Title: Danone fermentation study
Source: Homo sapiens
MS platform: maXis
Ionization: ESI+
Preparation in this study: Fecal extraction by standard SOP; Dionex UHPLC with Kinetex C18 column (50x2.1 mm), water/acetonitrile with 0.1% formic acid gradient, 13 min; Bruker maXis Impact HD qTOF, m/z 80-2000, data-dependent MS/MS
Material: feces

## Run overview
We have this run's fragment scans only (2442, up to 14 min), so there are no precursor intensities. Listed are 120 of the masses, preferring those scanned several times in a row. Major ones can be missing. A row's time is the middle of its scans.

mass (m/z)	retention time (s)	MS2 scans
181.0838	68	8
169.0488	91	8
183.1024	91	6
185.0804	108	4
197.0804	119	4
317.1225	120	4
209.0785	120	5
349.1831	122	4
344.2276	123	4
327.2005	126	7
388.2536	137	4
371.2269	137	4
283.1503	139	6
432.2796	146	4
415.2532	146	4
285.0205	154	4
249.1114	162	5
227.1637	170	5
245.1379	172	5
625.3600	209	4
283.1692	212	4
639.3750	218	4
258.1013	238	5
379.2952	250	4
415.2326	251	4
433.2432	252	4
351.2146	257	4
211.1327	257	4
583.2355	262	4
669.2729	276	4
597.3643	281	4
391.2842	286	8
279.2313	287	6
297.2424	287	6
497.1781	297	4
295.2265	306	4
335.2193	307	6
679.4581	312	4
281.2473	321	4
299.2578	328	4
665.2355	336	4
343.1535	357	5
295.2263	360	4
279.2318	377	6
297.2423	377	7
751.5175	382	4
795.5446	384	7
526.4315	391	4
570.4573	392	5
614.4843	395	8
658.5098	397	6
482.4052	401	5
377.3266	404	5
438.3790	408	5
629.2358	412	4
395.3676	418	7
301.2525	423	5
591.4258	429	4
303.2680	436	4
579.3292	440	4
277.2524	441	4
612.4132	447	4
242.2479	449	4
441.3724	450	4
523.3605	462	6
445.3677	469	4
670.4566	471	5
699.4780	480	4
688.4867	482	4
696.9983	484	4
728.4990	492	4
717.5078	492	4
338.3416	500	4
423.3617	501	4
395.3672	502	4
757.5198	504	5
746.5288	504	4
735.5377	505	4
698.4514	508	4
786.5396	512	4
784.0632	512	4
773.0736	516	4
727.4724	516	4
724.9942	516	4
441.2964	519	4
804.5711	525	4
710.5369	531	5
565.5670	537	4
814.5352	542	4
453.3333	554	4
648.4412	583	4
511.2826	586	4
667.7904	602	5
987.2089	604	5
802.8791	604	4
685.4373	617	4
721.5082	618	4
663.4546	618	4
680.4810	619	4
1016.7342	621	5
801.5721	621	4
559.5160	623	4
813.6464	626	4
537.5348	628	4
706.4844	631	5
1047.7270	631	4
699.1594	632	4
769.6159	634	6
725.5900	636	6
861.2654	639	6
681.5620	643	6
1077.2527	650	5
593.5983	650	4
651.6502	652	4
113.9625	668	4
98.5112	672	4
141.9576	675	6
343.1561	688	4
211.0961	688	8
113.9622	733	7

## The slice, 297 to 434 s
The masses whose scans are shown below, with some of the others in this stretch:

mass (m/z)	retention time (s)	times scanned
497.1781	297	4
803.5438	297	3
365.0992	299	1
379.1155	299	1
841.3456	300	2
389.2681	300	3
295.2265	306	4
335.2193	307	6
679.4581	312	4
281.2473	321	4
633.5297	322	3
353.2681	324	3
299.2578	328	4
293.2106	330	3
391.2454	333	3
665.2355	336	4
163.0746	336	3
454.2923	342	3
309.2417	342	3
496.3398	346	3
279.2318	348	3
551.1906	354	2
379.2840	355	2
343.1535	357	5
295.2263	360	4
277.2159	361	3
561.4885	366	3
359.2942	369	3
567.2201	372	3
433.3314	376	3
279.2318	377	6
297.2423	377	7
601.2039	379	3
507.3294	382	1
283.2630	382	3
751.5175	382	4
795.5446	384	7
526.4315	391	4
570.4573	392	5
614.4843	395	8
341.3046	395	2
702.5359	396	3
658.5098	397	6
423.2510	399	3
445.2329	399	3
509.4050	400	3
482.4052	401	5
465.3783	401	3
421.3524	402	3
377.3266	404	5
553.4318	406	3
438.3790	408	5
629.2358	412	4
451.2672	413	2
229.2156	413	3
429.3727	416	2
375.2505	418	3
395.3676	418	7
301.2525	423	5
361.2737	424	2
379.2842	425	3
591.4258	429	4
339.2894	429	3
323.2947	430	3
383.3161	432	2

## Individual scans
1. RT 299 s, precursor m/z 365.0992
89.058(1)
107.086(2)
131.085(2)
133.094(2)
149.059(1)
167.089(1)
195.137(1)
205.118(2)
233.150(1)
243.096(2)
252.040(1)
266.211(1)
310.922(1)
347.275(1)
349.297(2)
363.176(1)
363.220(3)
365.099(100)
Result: Ion formula probably C19H18NaO6+. This scan alone may not settle the call.

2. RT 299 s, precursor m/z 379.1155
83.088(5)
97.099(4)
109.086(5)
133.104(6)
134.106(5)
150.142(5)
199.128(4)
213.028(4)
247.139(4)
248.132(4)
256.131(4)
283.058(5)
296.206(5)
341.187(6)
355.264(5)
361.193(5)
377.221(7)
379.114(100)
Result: Ion formula probably C20H20NaO6+. This scan alone may not settle the call.

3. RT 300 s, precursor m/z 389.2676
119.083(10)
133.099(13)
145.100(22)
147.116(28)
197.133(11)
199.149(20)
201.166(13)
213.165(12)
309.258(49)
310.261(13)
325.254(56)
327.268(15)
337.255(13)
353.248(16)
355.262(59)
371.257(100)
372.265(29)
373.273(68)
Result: The ion is C24H37O4+.

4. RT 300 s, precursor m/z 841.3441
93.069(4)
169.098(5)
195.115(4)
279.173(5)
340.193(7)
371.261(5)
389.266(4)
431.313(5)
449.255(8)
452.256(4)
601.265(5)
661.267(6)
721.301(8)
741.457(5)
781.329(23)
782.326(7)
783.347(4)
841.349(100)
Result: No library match. No confident formula. Small ions: 93.069 C7H9+.

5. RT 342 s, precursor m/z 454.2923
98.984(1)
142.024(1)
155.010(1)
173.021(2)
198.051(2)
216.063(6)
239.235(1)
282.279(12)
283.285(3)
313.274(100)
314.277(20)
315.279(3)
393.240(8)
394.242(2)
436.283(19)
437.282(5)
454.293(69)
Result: Fragments are those of a lysophosphatidylethanolamine. Mass fits LPE 16:0, C21H44NO7P, as [M+H]+.
Peaks: m/z 216.063 C5H15NO6P+; m/z 454.293 precursor

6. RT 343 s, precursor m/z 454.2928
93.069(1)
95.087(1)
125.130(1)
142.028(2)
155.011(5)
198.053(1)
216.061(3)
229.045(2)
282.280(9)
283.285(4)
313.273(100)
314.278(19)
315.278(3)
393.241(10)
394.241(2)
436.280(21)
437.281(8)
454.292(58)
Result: Fragments are those of a lysophosphatidylethanolamine. Mass fits LPE 16:0, C21H44NO7P, as [M+H]+.
Peaks: m/z 155.011 C3H8O5P+; m/z 313.273 C19H37O3+ loss of C2H8NO4P; m/z 436.280 C21H43NO6P+ loss of H2O; m/z 454.292 precursor

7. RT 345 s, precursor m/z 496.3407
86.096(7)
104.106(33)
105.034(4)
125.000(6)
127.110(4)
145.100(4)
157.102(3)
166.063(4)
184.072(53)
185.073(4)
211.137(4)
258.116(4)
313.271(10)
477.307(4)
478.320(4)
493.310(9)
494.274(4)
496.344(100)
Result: Lipid: LPC 16:0 (C24H50NO7P, [M+H]+).
Peaks: m/z 86.096 C5H12N+; m/z 104.106 C5H14NO+; m/z 145.100 C11H13+; m/z 166.063 C5H13NO3P+; m/z 184.072 C5H15NO4P+; m/z 313.271 C19H37O3+ loss of C5H14NO4P

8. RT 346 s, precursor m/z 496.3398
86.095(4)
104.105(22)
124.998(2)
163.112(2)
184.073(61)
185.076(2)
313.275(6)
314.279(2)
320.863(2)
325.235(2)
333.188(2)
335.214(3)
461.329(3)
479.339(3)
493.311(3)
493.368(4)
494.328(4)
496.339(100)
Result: lysophosphatidylcholine; LPC 16:0; C24H50NO7P; [M+H]+.
Peaks: m/z 86.095 C5H12N+; m/z 184.073 C5H15NO4P+; m/z 496.339 precursor

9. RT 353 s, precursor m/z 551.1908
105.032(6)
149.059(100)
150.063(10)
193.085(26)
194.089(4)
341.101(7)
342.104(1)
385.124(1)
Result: Ion C30H31O10+, likely [M+H]+ of C30H30O10; structure open. Estimated probability 0.98. Class: Benzene and substituted derivatives.
Peaks: m/z 149.059 C9H9O2+; m/z 193.085 C11H13O3+; m/z 341.101 C19H17O6+
Chance of each structure for C30H30O10 [M+H]+: O=C(OCCOCCOC(=O)c1ccccc1C(=O)OCCOCCOC(=O)c1ccccc1)c1ccccc1 (in silico), p=22%; other, p=78%

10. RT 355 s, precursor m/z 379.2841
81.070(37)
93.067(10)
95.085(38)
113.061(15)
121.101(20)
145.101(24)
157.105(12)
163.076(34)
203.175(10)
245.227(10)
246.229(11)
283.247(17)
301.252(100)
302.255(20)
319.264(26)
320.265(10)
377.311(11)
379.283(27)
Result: The ion is C23H39O4+. Estimated probability 0.92.
Peaks: m/z 81.070 C6H9+; m/z 95.085 C7H11+; m/z 121.101 C9H13+; m/z 145.101 C11H13+; m/z 301.252 C21H33O+ loss of C2H6O3; m/z 379.283 precursor

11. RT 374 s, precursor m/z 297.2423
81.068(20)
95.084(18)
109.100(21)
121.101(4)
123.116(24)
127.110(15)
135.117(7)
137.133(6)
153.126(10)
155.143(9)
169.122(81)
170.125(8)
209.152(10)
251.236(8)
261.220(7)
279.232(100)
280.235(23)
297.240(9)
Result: The ion is C18H33O3+. Estimated probability 1.00.
Peaks: m/z 109.100 C8H13+ loss of C10H20O3; m/z 123.116 C9H15+ loss of C9H18O3; m/z 127.110 C8H15O+ loss of C10H18O2; m/z 135.117 C10H15+ loss of C8H18O3; m/z 153.126 C10H17O+ loss of C8H16O2; m/z 155.143 C10H19O+ loss of C8H14O2; m/z 169.122 C10H17O2+ loss of C8H16O; m/z 209.152 C13H21O2+ loss of C5H12O; m/z 251.236 C17H31O+ loss of CH2O2; m/z 261.220 C18H29O+ loss of 2 H2O; m/z 279.232 C18H31O2+ loss of H2O; m/z 297.240 precursor

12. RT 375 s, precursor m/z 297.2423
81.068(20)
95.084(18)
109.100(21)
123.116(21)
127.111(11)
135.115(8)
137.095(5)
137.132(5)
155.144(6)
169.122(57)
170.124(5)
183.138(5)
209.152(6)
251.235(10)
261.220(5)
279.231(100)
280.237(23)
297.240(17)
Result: The ion is C18H33O3+. Estimated probability 1.00.
Peaks: m/z 95.084 C7H11+; m/z 109.100 C8H13+ loss of C10H20O3; m/z 123.116 C9H15+ loss of C9H18O3; m/z 127.111 C8H15O+ loss of C10H18O2; m/z 137.095 C9H13O+ loss of C9H20O2; m/z 137.132 C10H17+ loss of C8H16O3; m/z 169.122 C10H17O2+ loss of C8H16O; m/z 183.138 C11H19O2+ loss of C7H14O; m/z 209.152 C13H21O2+ loss of C5H12O; m/z 251.235 C17H31O+ loss of CH2O2; m/z 261.220 C18H29O+ loss of 2 H2O; m/z 279.231 C18H31O2+ loss of H2O; m/z 297.240 precursor

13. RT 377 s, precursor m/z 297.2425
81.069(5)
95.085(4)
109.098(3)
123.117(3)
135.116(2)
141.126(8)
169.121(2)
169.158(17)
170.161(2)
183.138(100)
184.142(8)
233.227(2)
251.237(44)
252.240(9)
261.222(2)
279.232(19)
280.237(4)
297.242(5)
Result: Ion C18H33O3+, likely [M+H]+ of C18H32O3; structure open. Estimated probability 0.90.
Peaks: m/z 81.069 C6H9+; m/z 95.085 C7H11+; m/z 141.126 C9H17O+ loss of C9H16O2; m/z 169.158 C11H21O+ loss of C7H12O2; m/z 183.138 C11H19O2+ loss of C7H14O; m/z 297.242 precursor

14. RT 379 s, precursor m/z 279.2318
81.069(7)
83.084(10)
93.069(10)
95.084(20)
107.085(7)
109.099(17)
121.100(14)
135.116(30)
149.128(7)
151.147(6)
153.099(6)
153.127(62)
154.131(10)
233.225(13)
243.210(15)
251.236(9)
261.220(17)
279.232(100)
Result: Appears at about the same time as scan 13, and the two masses fit one molecule, C18H32O3, as [M+H]+ there and [M+H-H2O]+ here. The ion is then C18H31O2+.
Peaks: m/z 81.069 C6H9+ loss of C12H22O2; m/z 93.069 C7H9+ loss of C11H22O2; m/z 95.084 C7H11+ loss of C11H20O2; m/z 107.085 C8H11+ loss of C10H20O2; m/z 121.100 C9H13+ loss of C9H18O2; m/z 135.116 C10H15+ loss of C8H16O2; m/z 151.147 C11H19+ loss of C7H12O2; m/z 153.127 C10H17O+ loss of C8H14O; m/z 233.225 C17H29+ loss of CH2O2; m/z 243.210 C18H27+ loss of 2 H2O; m/z 251.236 C17H31O+ loss of CO; m/z 261.220 C18H29O+ loss of H2O; m/z 279.232 precursor

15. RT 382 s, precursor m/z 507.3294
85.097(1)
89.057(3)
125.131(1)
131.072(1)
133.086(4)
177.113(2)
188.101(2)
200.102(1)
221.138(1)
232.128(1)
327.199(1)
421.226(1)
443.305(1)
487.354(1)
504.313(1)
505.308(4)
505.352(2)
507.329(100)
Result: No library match. No confident formula. Small ions: 133.086 C6H13O3+.

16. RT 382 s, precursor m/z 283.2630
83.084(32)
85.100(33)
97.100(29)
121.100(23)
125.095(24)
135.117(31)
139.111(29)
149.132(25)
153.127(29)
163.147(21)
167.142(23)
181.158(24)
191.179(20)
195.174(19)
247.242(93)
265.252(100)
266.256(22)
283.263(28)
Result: The ion is C18H35O2+. Estimated probability 1.00.
Peaks: m/z 97.100 C7H13+ loss of C11H22O2; m/z 121.100 C9H13+; m/z 125.095 C8H13O+ loss of C10H22O; m/z 135.117 C10H15+; m/z 139.111 C9H15O+ loss of C9H20O; m/z 149.132 C11H17+; m/z 153.127 C10H17O+ loss of C8H18O; m/z 167.142 C11H19O+ loss of C7H16O; m/z 181.158 C12H21O+ loss of C6H14O; m/z 195.174 C13H23O+ loss of C5H12O; m/z 265.252 C18H33O+ loss of H2O; m/z 283.263 precursor

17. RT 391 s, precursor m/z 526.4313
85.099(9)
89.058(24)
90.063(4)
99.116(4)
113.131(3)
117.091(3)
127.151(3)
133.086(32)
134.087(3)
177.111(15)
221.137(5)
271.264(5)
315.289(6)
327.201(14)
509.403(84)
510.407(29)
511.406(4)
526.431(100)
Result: Ion C27H60NO8+, likely [M+NH4]+ of C27H56O8; structure open. Estimated probability 0.92. Class: Organooxygen compounds.
Peaks: m/z 99.116 C7H15+; m/z 509.403 C27H57O8+ loss of NH3; m/z 526.431 precursor
Chance of each structure for C27H56O8 [M+NH4]+: CCCCCCCCCCCCCOCCOCCOCCOCCOCCOCCOCCO, p=23%; CC(C)CCCCCCCCCCOCCOCCOCCOCCOCCOCCOCCO, p=16%; other, p=61%

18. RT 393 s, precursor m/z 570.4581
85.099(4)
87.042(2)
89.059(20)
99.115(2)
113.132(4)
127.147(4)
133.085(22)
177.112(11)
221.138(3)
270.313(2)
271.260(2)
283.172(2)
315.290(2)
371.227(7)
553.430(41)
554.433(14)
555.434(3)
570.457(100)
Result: Ion C29H64NO9+, likely [M+NH4]+ of C29H60O9; structure open. Estimated probability 0.96.
Peaks: m/z 89.059 C4H9O2+; m/z 113.132 C8H17+; m/z 127.147 C9H19+; m/z 133.085 C6H13O3+; m/z 177.112 C8H17O4+; m/z 221.138 C10H21O5+; m/z 553.430 C29H61O9+ loss of NH3; m/z 570.457 precursor
Chance of each structure for C29H60O9 [M+NH4]+: CCCCCCCCCCCCCOCCOCCOCCOCCOCCOCCOCCOCCO, p=33%; CC(C)CCCCCCCCCCOCCOCCOCCOCCOCCOCCOCCOCCO, p=7%; other, p=60%

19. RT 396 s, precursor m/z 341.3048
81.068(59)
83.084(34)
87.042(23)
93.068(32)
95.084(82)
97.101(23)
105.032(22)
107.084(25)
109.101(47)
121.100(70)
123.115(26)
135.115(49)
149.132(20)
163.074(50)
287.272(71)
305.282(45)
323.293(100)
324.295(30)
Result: Ion C21H41O3+, likely [M+H]+ of C21H40O3; structure open. Estimated probability 0.97.
Peaks: m/z 95.084 C7H11+; m/z 97.101 C7H13+; m/z 107.084 C8H11+; m/z 109.101 C8H13+; m/z 121.100 C9H13+; m/z 123.115 C9H15+; m/z 149.132 C11H17+; m/z 287.272 C21H35+ loss of 3 H2O; m/z 305.282 C21H37O+ loss of 2 H2O; m/z 323.293 C21H39O2+ loss of H2O
Chance of each structure for C21H40O3 [M+H]+: henicosa-12,15-diene-1,2,4-triol, CCCCCC=CCC=CCCCCCCCC(O)CC(O)CO, p=27%; henicosa-12,15-diene-1,2,3-triol, CCCCCC=CCC=CCCCCCCCCC(O)C(O)CO, p=5%; other, p=68%

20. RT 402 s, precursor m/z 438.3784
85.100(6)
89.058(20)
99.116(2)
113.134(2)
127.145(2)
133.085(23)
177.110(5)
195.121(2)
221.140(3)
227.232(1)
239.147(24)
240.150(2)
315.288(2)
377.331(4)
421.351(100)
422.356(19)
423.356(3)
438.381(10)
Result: Ion C23H52NO6+, likely [M+NH4]+ of C23H48O6; structure open. Estimated probability 0.97.
Peaks: m/z 85.100 C6H13+; m/z 239.147 C10H23O6+ loss of C13H29N; m/z 421.351 C23H49O6+ loss of NH3; m/z 438.381 precursor
Chance of each structure for C23H48O6 [M+NH4]+: 2-[2-[2-[2-(2-tridecoxyethoxy)ethoxy]ethoxy]ethoxy]ethanol, CCCCCCCCCCCCCOCCOCCOCCOCCOCCO, p=37%; CCCCCCCCCCC(C)COCCOCCOCCOCCOCCO (in silico), p=3%; other, p=60%

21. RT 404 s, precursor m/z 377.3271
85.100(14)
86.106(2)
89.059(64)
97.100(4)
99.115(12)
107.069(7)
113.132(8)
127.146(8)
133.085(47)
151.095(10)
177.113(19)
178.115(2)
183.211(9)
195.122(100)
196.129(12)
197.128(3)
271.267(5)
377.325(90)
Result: Ion C21H45O5+, likely [M+H]+ of C21H44O5; structure open. Estimated probability 0.98. Class: Organooxygen compounds.
Peaks: m/z 85.100 C6H13+; m/z 97.100 C7H13+; m/z 99.115 C7H15+; m/z 107.069 C4H11O3+; m/z 113.132 C8H17+; m/z 151.095 C6H15O4+; m/z 195.122 C8H19O5+ loss of C13H26; m/z 377.325 precursor
Chance of each structure for C21H44O5 [M+H]+: 2-[2-[2-(2-tridecoxyethoxy)ethoxy]ethoxy]ethanol, CCCCCCCCCCCCCOCCOCCOCCOCCO, p=43%; 2-[2-[2-[2-(11-methyldodecoxy)ethoxy]ethoxy]ethoxy]ethanol, CC(C)CCCCCCCCCCOCCOCCOCCOCCO, p=5%; other, p=52%

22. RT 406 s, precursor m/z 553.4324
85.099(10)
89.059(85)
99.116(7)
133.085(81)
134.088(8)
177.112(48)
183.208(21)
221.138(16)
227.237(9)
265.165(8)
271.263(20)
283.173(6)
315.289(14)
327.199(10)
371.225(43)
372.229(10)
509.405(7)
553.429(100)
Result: Ion C29H61O9+, likely [M+H]+ of C29H60O9; structure open. Estimated probability 0.97.
Peaks: m/z 89.059 C4H9O2+; m/z 99.116 C7H15+; m/z 133.085 C6H13O3+; m/z 177.112 C8H17O4+; m/z 227.237 C15H31O+; m/z 283.173 C12H27O7+; m/z 315.289 C19H39O3+; m/z 327.199 C14H31O8+; m/z 371.225 C16H35O9+ loss of C13H26; m/z 553.429 precursor
Chance of each structure for C29H60O9 [M+H]+: CCCCCCCCCCCCCOCCOCCOCCOCCOCCOCCOCCOCCO, p=36%; CC(C)CCCCCCCCCCOCCOCCOCCOCCOCCOCCOCCOCCO, p=5%; other, p=59%

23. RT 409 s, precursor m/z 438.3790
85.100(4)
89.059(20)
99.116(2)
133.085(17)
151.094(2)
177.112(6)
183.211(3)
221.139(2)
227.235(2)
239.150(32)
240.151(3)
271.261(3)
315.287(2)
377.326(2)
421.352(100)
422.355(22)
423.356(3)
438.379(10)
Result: Ion C23H52NO6+, likely [M+NH4]+ of C23H48O6; structure open. Estimated probability 0.97. Class: Organooxygen compounds.
Peaks: m/z 421.352 C23H49O6+ loss of NH3; m/z 438.379 precursor
Chance of each structure for C23H48O6 [M+NH4]+: 2-[2-[2-[2-(2-tridecoxyethoxy)ethoxy]ethoxy]ethoxy]ethanol, CCCCCCCCCCCCCOCCOCCOCCOCCOCCO, p=37%; CCCCCCCCCCC(C)COCCOCCOCCOCCOCCO (in silico), p=3%; other, p=60%

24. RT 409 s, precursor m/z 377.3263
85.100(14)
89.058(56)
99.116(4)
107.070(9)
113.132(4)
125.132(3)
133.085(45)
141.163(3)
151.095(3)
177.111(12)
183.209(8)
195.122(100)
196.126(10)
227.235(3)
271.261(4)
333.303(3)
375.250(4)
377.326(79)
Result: Ion C21H45O5+, likely [M+H]+ of C21H44O5; structure open. Estimated probability 0.98. Class: Organooxygen compounds.
Peaks: m/z 107.070 C4H11O3+; m/z 113.132 C8H17+; m/z 195.122 C8H19O5+ loss of C13H26; m/z 377.326 precursor
Chance of each structure for C21H44O5 [M+H]+: 2-[2-[2-(2-tridecoxyethoxy)ethoxy]ethoxy]ethanol, CCCCCCCCCCCCCOCCOCCOCCOCCO, p=43%; 2-[2-[2-[2-(11-methyldodecoxy)ethoxy]ethoxy]ethoxy]ethanol, CC(C)CCCCCCCCCCOCCOCCOCCOCCO, p=5%; other, p=52%

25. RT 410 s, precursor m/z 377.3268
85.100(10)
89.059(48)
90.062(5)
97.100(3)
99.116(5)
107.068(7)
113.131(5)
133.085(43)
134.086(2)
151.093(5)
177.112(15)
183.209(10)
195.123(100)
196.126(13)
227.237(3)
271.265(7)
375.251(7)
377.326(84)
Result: Ion C21H45O5+, likely [M+H]+ of C21H44O5; structure open. Estimated probability 0.98. Class: Organooxygen compounds.
Peaks: m/z 85.100 C6H13+; m/z 99.116 C7H15+; m/z 113.131 C8H17+; m/z 195.123 C8H19O5+ loss of C13H26; m/z 377.326 precursor
Chance of each structure for C21H44O5 [M+H]+: 2-[2-[2-(2-tridecoxyethoxy)ethoxy]ethoxy]ethanol, CCCCCCCCCCCCCOCCOCCOCCOCCO, p=43%; 2-[2-[2-[2-(11-methyldodecoxy)ethoxy]ethoxy]ethoxy]ethanol, CC(C)CCCCCCCCCCOCCOCCOCCOCCO, p=5%; other, p=52%

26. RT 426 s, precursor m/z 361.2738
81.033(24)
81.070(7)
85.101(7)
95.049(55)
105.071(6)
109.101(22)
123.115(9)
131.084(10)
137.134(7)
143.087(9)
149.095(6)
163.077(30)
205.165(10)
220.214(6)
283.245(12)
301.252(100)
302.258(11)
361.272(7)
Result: The ion is C23H37O3+. Estimated probability 0.97.
Peaks: m/z 81.033 C5H5O+; m/z 81.070 C6H9+; m/z 85.101 C6H13+; m/z 95.049 C6H7O+; m/z 109.101 C8H13+; m/z 123.115 C9H15+; m/z 131.084 C10H11+; m/z 149.095 C10H13O+; m/z 301.252 C21H33O+ loss of C2H4O2; m/z 361.272 precursor
Chance of each structure for C23H36O3 [M+H]+: 3alpha-Acetyloxy-5alpha-pregnan-20-one, CC(=O)OC1CCC2(C)C(CCC3C2CCC2(C)C(C(C)=O)CCC32)C1, p=14%; CC(=O)OC(C)C1CCC2C3CCC4CCCCC4(C)C3CC(=O)C12C, p=9%; CC(=O)OC1CCC2C3CCC4CC(C(C)=O)CCC4(C)C3CCC12C, p=6%; CC(=O)OC1CCC2CCC3C(CCC4(C)C(C(C)=O)CCC34)C2(C)C1, p=4%; CC(=O)OC1CCC2(C)C(CCC3C2CCC24COC(C)C2CCC34)C1, p=3%; other, p=64%

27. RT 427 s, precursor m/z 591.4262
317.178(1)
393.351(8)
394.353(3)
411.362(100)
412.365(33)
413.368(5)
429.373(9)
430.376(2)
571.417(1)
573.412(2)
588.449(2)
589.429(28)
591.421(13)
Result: Ion C35H59O7+, likely [M+H]+ of C35H58O7; structure open. Estimated probability 0.95.
Peaks: m/z 411.362 C29H47O+ loss of C6H12O6; m/z 591.421 precursor
Chance of each structure for C35H58O7 [M+H]+: CCC(CCC(C)C1CCC2C3C(=O)C=C4CC(OC5OC(CO)C(O)C(O)C5O)CCC4(C)C3CCC12C)C(C)C, p=47%; other, p=53%

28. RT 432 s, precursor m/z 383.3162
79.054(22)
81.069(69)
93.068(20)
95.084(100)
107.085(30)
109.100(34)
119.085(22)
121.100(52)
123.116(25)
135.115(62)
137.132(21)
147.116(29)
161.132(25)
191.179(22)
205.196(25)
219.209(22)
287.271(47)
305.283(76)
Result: Ion C23H43O4+, likely [M+H]+ of C23H42O4; structure open. Estimated probability 0.93. Class: Fatty Acyls.
Peaks: m/z 79.054 C6H7+; m/z 81.069 C6H9+; m/z 95.084 C7H11+; m/z 107.085 C8H11+; m/z 109.100 C8H13+; m/z 119.085 C9H11+; m/z 121.100 C9H13+; m/z 123.116 C9H15+; m/z 135.115 C10H15+; m/z 137.132 C10H17+; m/z 147.116 C11H15+; m/z 161.132 C12H17+; m/z 191.179 C14H23+ loss of C9H20O4; m/z 219.209 C16H27+ loss of C7H16O4; m/z 305.283 C21H37O+ loss of C2H6O3
Chance of each structure for C23H42O4 [M+H]+: 2,4-dihydroxyhenicosa-12,15-dienyl acetate, CCCCCC=CCC=CCCCCCCCC(O)CC(O)COC(C)=O, p=37%; other, p=63%

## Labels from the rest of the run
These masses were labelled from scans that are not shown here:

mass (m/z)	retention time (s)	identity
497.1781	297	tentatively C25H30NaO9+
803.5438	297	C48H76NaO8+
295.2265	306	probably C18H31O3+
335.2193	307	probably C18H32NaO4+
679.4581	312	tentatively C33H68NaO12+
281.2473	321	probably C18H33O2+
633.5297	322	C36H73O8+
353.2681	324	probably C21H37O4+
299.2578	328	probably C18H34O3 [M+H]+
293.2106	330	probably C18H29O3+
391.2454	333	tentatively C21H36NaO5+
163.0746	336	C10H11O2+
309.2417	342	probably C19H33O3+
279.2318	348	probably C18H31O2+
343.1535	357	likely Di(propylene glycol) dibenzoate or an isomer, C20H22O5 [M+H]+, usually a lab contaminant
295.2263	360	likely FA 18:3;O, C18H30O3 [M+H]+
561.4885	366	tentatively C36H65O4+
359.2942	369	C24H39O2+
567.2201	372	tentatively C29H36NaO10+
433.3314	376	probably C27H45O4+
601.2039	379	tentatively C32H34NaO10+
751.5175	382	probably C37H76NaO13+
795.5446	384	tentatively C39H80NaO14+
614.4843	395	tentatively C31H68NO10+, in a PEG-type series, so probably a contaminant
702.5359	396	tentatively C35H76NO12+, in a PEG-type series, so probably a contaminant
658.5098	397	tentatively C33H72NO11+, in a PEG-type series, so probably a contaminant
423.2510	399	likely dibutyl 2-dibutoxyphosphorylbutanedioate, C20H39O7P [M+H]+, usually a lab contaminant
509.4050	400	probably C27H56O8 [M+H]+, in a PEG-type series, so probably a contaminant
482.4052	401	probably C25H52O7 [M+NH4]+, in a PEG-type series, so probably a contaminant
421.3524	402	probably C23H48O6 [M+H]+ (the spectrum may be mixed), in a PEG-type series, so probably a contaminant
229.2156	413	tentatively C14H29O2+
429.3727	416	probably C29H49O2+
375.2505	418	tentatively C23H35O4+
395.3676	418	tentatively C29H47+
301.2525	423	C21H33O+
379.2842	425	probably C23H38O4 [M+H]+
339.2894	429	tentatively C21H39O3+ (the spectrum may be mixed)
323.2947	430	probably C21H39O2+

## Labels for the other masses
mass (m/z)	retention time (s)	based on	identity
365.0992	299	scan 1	tentatively C19H18NaO6+
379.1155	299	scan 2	tentatively C20H20NaO6+
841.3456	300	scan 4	unknown
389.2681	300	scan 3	probably C24H37O4+
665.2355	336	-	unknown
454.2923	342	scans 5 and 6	LPE 16:0, C21H44NO7P [M+H]+
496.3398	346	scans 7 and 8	LPC 16:0, C24H50NO7P [M+H]+
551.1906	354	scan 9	probably C30H30O10 [M+H]+
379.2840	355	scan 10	C23H39O4+
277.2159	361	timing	probably [M+H-H2O]+ of the molecule that gives 295.2263 (likely FA 18:3;O)
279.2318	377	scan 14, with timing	probably [M+H-H2O]+ of the molecule that gives 297.2423 (C18H32O3)
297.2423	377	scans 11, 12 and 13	probably C18H32O3 [M+H]+
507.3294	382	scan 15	unknown
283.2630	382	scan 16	C18H35O2+
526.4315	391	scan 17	probably C27H56O8 [M+NH4]+, in a PEG-type series, so probably a contaminant
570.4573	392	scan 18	probably C29H60O9 [M+NH4]+, in a PEG-type series, so probably a contaminant
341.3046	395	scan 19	probably C21H40O3 [M+H]+
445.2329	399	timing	probably [M+Na]+ of the molecule that gives 423.2510 (likely dibutyl 2-dibutoxyphosphorylbutanedioate), usually a lab contaminant
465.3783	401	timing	probably [M+H]+ of the molecule that gives 482.4052 (C25H52O7), in a PEG-type series, so probably a contaminant
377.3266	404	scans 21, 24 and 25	probably C21H44O5 [M+H]+, in a PEG-type series, so probably a contaminant
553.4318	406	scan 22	probably C29H60O9 [M+H]+, in a PEG-type series, so probably a contaminant
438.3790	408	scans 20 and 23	probably C23H48O6 [M+NH4]+, in a PEG-type series, so probably a contaminant
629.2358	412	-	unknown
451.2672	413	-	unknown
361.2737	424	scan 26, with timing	probably [M+H-H2O]+ of the molecule that gives 379.2842 (C23H38O4)
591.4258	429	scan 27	probably C35H58O7 [M+H]+
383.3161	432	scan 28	probably C23H42O4 [M+H]+

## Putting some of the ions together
- At 360 s, 2 masses probably come from one molecule, likely FA 18:3;O (C18H30O3): 295.2263 [M+H]+ and 277.2159 [M+H-H2O]+.
- At 377 s, 2 masses probably come from one molecule, C18H32O3: 297.2423 [M+H]+ and 279.2318 [M+H-H2O]+.
- At 399 s, 2 masses probably come from one molecule, likely dibutyl 2-dibutoxyphosphorylbutanedioate (C20H39O7P), usually a lab contaminant: 423.2510 [M+H]+ and 445.2329 [M+Na]+.
- At 401 s, 2 masses probably come from one molecule, C25H52O7, in a PEG-type series, so probably a contaminant: 482.4052 [M+NH4]+ and 465.3783 [M+H]+.
- At 425 s, 2 masses probably come from one molecule, C23H38O4: 379.2842 [M+H]+ and 361.2737 [M+H-H2O]+.